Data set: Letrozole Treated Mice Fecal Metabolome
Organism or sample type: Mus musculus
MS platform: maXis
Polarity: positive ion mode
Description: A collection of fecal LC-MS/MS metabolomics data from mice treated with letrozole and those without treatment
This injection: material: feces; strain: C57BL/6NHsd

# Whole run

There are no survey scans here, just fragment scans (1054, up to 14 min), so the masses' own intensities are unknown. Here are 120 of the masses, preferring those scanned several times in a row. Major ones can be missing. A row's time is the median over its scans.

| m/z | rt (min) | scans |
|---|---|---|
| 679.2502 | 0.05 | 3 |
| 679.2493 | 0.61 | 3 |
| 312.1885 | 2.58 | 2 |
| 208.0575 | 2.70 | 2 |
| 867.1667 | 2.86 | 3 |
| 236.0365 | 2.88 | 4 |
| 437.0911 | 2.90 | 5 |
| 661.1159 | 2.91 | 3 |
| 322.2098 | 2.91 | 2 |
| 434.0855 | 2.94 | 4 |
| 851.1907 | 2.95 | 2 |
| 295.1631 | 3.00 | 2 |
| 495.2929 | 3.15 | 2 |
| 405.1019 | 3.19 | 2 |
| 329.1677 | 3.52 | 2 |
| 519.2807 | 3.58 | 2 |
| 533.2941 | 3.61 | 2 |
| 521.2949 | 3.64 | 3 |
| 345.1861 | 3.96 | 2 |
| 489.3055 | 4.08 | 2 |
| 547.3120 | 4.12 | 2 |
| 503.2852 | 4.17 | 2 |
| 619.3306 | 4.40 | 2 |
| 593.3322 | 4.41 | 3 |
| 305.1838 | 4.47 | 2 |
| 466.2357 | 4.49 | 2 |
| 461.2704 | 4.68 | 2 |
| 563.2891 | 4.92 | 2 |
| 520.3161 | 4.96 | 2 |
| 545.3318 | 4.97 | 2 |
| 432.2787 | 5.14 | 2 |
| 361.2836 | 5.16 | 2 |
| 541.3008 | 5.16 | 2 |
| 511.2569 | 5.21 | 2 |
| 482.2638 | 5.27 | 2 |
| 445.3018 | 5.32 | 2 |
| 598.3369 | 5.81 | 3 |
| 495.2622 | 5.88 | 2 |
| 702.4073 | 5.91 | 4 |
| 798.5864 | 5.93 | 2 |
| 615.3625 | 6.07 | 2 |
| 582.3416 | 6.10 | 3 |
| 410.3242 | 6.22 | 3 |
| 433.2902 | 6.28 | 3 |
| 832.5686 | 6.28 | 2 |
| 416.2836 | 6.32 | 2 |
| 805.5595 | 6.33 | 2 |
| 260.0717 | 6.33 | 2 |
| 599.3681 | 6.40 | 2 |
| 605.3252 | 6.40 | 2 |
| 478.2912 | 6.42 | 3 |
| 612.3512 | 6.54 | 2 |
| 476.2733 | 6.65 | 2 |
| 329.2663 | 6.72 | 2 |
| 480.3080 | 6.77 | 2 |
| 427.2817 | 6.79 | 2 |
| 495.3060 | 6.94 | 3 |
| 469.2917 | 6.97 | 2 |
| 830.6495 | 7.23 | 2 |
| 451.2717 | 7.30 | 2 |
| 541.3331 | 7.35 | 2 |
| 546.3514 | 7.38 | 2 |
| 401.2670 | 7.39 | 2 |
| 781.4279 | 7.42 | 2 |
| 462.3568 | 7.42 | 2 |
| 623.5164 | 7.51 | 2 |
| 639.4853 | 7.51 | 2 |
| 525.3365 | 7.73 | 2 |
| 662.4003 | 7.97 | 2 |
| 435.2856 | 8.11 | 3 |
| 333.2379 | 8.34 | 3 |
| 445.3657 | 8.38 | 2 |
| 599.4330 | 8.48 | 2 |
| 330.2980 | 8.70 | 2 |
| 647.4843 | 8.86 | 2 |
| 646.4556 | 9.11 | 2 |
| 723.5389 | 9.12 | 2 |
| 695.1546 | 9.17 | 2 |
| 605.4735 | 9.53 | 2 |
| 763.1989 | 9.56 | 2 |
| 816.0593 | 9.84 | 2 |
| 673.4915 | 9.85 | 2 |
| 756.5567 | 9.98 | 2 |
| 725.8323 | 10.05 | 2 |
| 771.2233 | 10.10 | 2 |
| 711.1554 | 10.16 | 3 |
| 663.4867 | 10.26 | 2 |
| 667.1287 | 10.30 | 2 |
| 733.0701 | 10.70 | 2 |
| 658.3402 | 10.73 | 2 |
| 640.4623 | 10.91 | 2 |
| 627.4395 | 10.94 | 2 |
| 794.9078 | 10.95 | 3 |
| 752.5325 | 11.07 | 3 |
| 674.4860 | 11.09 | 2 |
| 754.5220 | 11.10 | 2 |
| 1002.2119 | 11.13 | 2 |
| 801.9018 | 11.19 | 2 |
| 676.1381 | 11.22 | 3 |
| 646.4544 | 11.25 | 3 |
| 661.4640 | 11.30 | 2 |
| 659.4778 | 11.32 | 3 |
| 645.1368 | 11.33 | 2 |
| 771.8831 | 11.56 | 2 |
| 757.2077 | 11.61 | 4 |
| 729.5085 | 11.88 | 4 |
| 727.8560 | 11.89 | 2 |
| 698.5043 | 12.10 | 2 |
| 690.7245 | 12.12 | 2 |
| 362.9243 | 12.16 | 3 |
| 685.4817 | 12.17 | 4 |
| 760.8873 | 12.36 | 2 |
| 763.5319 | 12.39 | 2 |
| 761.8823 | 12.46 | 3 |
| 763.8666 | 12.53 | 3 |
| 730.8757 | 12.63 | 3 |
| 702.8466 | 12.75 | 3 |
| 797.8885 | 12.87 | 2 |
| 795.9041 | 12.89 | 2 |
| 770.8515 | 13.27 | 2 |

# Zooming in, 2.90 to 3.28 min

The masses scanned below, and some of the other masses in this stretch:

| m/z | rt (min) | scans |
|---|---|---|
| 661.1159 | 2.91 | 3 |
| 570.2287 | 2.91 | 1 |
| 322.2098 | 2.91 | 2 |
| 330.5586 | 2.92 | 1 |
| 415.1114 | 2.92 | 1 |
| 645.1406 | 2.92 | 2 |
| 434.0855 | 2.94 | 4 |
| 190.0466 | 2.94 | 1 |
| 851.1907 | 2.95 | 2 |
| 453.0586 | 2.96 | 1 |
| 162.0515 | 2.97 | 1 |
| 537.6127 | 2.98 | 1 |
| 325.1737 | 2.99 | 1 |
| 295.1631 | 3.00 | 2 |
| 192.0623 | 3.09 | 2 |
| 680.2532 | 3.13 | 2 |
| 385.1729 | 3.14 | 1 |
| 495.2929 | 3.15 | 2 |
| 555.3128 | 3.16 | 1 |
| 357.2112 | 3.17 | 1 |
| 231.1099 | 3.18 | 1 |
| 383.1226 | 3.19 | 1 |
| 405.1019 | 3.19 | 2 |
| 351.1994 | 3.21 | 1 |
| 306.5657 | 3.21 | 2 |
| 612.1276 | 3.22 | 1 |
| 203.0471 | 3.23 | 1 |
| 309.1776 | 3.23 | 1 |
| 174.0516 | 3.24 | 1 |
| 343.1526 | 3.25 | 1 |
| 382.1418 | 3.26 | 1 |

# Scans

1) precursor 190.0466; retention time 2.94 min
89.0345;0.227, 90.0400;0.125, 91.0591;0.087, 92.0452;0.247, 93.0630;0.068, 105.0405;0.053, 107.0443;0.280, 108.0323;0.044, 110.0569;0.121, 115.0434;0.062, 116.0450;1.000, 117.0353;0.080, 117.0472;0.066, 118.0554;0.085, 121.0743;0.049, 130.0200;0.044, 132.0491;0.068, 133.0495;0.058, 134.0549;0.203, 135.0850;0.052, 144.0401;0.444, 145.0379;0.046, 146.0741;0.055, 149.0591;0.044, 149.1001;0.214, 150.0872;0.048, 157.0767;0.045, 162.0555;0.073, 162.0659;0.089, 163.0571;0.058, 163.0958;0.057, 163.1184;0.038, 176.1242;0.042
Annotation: C8H9NNaO3+; most likely C8H9NO3 as [M+Na]+. No structure assigned. Confidence 0.85.
Peak assignments:
144.0401: C7H7NNaO+ loss of CH2O2
116.0450: C6H7NNa+ loss of C2H2O3
92.0452: C4H7NNa+ loss of C4H2O3
Ranked candidates for C8H9NO3 [M+Na]+:
4-hydroxy-l-phenylglycine, NC(C(=O)O)c1ccc(O)cc1: 10%
Methyl 3-amino-4-hydroxybenzoate, COC(=O)c1ccc(O)c(N)c1: 4%
other: 86%

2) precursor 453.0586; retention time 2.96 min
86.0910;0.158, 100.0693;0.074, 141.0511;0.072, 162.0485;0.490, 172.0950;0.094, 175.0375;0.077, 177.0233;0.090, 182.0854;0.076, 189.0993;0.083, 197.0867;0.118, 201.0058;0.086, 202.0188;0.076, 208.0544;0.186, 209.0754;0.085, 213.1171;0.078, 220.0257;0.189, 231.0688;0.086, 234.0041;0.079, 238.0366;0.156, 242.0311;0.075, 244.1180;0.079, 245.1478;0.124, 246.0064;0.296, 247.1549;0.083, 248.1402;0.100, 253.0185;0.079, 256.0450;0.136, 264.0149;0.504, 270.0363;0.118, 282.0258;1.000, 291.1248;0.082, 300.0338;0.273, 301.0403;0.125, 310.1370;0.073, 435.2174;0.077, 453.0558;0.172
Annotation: Tentative formulas, best first: C18H17N2O10S+, score 0.28.

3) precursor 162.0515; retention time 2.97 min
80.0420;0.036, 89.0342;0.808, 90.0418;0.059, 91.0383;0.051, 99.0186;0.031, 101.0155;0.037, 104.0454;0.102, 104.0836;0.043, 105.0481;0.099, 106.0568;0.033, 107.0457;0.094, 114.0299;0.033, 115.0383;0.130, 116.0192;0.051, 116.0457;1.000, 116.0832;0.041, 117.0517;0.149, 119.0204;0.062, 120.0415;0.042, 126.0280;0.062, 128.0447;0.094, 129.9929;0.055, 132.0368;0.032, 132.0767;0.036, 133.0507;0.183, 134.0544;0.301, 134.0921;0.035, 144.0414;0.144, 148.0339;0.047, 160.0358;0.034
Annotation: Best ion formula, uncertain: C7H9NNaO2+. May be an in-source fragment. Confidence 0.78.
Peak assignments:
144.0414: C7H7NNaO+ loss of H2O
120.0415: C5H7NNaO+ loss of C2H2O
116.0457: C6H7NNa+ loss of CH2O2
115.0383: C6H6NNa+•
107.0457: C5H8NaO+ loss of C2HNO
104.0454: C5H7NNa+ loss of C2H2O2

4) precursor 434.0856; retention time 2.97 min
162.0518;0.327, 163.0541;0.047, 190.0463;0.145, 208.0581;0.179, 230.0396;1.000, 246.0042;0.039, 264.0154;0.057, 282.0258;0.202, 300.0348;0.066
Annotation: Tentative formulas, best first: C18H21NNaO8S+, score 0.08.

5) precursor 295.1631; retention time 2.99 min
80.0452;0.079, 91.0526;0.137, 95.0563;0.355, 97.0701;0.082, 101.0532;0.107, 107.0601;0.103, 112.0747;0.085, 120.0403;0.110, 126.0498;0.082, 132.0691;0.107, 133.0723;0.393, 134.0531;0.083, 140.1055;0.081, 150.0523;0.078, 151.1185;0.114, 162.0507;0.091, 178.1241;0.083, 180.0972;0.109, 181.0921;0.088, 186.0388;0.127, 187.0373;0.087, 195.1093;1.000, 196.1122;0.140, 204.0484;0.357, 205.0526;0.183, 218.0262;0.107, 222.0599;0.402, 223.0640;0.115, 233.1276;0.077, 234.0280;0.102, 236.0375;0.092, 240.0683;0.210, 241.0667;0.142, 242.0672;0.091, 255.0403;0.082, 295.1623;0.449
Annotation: Low-mass fragments fit 91.0526 C7H7+.

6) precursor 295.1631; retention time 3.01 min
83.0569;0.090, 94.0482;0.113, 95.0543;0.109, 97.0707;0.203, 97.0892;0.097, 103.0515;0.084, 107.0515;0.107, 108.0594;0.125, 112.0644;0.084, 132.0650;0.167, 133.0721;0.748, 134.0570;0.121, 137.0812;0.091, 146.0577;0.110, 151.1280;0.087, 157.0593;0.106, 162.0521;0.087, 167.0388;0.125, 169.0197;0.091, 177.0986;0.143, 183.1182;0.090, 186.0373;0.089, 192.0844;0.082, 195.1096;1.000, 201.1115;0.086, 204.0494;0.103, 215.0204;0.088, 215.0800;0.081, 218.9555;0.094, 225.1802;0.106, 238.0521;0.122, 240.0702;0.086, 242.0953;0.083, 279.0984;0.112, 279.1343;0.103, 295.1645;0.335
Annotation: Low-mass fragments fit 132.0650 C5H10NO3+. Tentative formulas, best first: C15H23N2O4+, score 0.12.

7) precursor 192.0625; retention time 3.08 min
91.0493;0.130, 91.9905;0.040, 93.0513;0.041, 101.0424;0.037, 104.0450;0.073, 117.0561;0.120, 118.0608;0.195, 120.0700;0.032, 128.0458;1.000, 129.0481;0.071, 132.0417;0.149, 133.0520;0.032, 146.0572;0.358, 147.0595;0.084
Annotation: Best ion formula, uncertain: C8H11NNaO3+. This ion alone may not settle the call. Confidence 0.77.
Peak assignments:
128.0458: C7H7NNa+ loss of CH2O2 + H2O
118.0608: C6H9NNa+ loss of C2H2O3
117.0561: C8H7N+•
104.0450: C5H7NNa+ loss of C3H4O3

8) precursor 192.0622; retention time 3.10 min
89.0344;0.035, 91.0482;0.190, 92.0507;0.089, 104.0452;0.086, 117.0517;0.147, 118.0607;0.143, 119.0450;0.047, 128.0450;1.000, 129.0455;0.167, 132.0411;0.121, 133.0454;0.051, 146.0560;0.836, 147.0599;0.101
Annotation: Best ion formula, uncertain: C8H11NNaO3+. This ion alone may not settle the call. Confidence 0.75.
Peak assignments:
146.0560: C7H9NNaO+ loss of CH2O2
132.0411: C6H7NNaO+ loss of C2H4O2
128.0450: C7H7NNa+ loss of CH2O2 + H2O
119.0450: C6H8NaO+ loss of C2H3NO2
118.0607: C6H9NNa+ loss of C2H2O3
104.0452: C5H7NNa+ loss of C3H4O3

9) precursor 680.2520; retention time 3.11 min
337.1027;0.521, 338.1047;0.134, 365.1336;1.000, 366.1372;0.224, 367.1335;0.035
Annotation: Tentative formulas, best first: C32H42NO15+, score 0.30.

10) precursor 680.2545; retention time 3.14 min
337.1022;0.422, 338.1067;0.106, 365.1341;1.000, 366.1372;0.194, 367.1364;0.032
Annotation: Tentative formulas, best first: C32H42NO15+, score 0.27.

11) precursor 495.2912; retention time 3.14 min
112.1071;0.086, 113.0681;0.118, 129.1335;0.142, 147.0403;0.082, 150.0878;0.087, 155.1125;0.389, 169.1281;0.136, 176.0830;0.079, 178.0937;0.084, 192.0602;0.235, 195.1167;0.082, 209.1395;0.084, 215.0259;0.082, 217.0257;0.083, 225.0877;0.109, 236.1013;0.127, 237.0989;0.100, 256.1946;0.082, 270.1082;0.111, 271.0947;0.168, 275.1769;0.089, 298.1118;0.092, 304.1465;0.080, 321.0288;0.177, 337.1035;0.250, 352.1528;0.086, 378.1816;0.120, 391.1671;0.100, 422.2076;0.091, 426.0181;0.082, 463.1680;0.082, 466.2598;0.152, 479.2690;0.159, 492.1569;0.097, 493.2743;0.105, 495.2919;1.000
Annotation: Best ion formula, uncertain: C28H39N4O4+. This scan alone may not settle the call.

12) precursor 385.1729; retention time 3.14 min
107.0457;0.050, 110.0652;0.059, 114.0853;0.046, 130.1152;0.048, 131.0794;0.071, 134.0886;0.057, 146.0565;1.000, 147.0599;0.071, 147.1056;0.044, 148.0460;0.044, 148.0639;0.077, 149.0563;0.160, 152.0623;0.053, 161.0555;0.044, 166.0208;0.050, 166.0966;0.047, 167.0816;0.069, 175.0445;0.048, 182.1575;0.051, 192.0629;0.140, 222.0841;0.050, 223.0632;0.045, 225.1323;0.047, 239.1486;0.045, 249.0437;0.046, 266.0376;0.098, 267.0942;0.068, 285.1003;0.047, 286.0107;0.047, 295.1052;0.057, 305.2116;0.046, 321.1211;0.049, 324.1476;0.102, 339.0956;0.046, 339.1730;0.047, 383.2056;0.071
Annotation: C21H25N2O5+; most likely C21H24N2O5 as [M+H]+. No structure assigned. This scan alone may not settle the call. Confidence 0.70.
Peak assignments:
321.1211: C19H17N2O3+
295.1052: C17H15N2O3+ loss of C4H10O2
285.1003: C19H13N2O+
267.0942: C12H15N2O5+
192.0629: C10H10NO3+
131.0794: C5H11N2O2+

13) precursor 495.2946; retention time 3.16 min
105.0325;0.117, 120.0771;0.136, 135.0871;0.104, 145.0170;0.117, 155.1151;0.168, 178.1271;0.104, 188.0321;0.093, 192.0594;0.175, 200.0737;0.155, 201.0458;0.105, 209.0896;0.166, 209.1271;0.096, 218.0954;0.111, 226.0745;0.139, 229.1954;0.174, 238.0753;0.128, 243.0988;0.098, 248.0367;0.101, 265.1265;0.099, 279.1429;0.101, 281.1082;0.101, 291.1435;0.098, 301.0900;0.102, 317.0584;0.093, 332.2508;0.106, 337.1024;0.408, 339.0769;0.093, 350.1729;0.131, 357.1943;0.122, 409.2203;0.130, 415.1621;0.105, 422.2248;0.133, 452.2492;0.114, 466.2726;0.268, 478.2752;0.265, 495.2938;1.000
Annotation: C28H39N4O4+; most likely C28H38N4O4 as [M+H]+. No structure assigned. This scan alone may not settle the call. Confidence 0.87.
Peak assignments:
495.2938: precursor
452.2492: C26H34N3O4+ loss of C2H5N
422.2248: C24H30N4O3+•
350.1729: C22H24NO3+
337.1024: C18H15N3O4+•
301.0900: C14H13N4O4+
279.1429: C13H19N4O3+
265.1265: C12H17N4O3+
243.0988: C15H15O3+
238.0753: C19H10+•
226.0745: C18H10+•
218.0954: C16H12N+
209.1271: C11H17N2O2+
209.0896: C10H13N2O3+
188.0321: C10H6NO3+
155.1151: C8H15N2O+
105.0325: C7H5O+
Ranked candidates for C28H38N4O4 [M+H]+:
O=C1CC2NCCCNCCCCN(CCCN1)C(=O)CCc1ccc(O)c(c1)Oc1ccc2cc1 (in silico): 11%
O=C1CC2NCCCNCCCCN(CCCN1)C(=O)C(Cc1ccc(O)cc1)c1cc2ccc1O (in silico): 3%
other: 86%

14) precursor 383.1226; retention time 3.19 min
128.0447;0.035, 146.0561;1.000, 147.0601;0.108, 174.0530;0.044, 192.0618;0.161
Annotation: The ion is C20H19N2O6+. Confidence 0.98.
Peak assignments:
174.0530: C10H8NO2+

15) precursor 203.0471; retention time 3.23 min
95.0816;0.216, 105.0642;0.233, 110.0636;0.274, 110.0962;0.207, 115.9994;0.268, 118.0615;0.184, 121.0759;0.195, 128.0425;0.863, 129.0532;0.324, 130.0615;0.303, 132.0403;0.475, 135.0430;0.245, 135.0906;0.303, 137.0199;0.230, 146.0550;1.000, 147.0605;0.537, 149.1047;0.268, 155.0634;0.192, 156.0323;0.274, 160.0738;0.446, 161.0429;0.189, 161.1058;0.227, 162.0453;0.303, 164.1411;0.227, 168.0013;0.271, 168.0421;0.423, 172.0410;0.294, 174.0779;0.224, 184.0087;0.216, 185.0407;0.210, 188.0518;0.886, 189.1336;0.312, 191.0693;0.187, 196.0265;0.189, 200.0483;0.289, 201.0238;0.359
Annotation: Low-mass fragments fit 105.0642 C3H9N2O2+.

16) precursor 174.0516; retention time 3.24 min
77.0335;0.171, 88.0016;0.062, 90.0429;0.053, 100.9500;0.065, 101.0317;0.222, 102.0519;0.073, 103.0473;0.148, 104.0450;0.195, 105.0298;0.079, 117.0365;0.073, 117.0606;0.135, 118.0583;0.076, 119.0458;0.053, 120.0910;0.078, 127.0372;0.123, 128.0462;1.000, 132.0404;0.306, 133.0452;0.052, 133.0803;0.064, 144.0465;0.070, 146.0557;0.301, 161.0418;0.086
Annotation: Best ion formula, uncertain: C8H9NNaO2+. Confidence 0.55.
Peak assignments:
146.0557: C7H9NNaO+ loss of CO
132.0404: C6H7NNaO+ loss of C2H2O
128.0462: C7H7NNa+ loss of CH2O2
127.0372: C7H6NNa+•
119.0458: C6H8NaO+ loss of C2HNO
105.0298: C5H6NaO+ loss of C3H3NO
104.0450: C5H7NNa+ loss of C3H2O2
Ranked candidates for C8H9NO2 [M+Na]+:
Benzyl carbamate, NC(=O)OCc1ccccc1: 10%
4,5-Dihydro-1,3-benzodioxine-6-amine, Nc1ccc2c(c1)COCO2: 3%
other: 87%

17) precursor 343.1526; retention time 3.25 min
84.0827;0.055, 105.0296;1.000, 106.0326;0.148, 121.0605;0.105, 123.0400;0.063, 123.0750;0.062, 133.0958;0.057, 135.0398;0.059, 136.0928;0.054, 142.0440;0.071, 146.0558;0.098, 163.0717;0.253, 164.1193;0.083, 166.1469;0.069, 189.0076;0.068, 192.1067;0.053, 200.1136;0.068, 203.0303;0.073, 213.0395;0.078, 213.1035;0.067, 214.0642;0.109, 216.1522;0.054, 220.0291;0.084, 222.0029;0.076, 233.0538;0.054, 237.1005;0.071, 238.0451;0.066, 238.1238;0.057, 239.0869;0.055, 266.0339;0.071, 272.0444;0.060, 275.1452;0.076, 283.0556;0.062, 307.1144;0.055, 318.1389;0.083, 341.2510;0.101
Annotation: The ion is C20H23O5+. This scan alone may not settle the call. Some main peaks are unassigned, so the spectrum may be mixed.

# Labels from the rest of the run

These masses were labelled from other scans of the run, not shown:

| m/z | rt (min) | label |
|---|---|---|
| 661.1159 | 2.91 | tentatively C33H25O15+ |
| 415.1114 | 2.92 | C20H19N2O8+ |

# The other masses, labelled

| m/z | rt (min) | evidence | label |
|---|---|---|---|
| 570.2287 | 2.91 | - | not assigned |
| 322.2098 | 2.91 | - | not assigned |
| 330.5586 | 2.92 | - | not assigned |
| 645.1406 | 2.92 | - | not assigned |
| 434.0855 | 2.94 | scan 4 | not assigned |
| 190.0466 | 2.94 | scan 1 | probably C8H9NO3 [M+Na]+ |
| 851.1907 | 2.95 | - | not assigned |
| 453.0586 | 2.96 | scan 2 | not assigned |
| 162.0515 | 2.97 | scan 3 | tentatively C7H9NNaO2+ |
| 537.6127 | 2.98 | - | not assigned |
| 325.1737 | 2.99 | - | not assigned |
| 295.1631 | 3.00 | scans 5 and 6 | not assigned |
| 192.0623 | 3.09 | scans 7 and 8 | tentatively C8H11NNaO3+ |
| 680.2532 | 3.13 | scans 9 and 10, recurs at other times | not assigned (perhaps background, or a peak's tail) |
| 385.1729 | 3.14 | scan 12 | probably C21H24N2O5 [M+H]+ |
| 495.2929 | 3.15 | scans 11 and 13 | probably C28H38N4O4 [M+H]+ |
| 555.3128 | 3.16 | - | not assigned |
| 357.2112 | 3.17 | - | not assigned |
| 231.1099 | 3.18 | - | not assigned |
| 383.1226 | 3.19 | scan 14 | C20H19N2O6+ |
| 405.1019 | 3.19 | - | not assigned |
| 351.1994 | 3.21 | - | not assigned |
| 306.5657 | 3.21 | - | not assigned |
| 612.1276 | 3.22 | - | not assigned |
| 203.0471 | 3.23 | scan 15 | not assigned |
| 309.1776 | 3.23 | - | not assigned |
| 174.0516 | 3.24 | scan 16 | tentatively C8H9NNaO2+ |
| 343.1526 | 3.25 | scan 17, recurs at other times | probably C20H23O5+ (the spectrum may be mixed) (perhaps background, or a peak's tail) |
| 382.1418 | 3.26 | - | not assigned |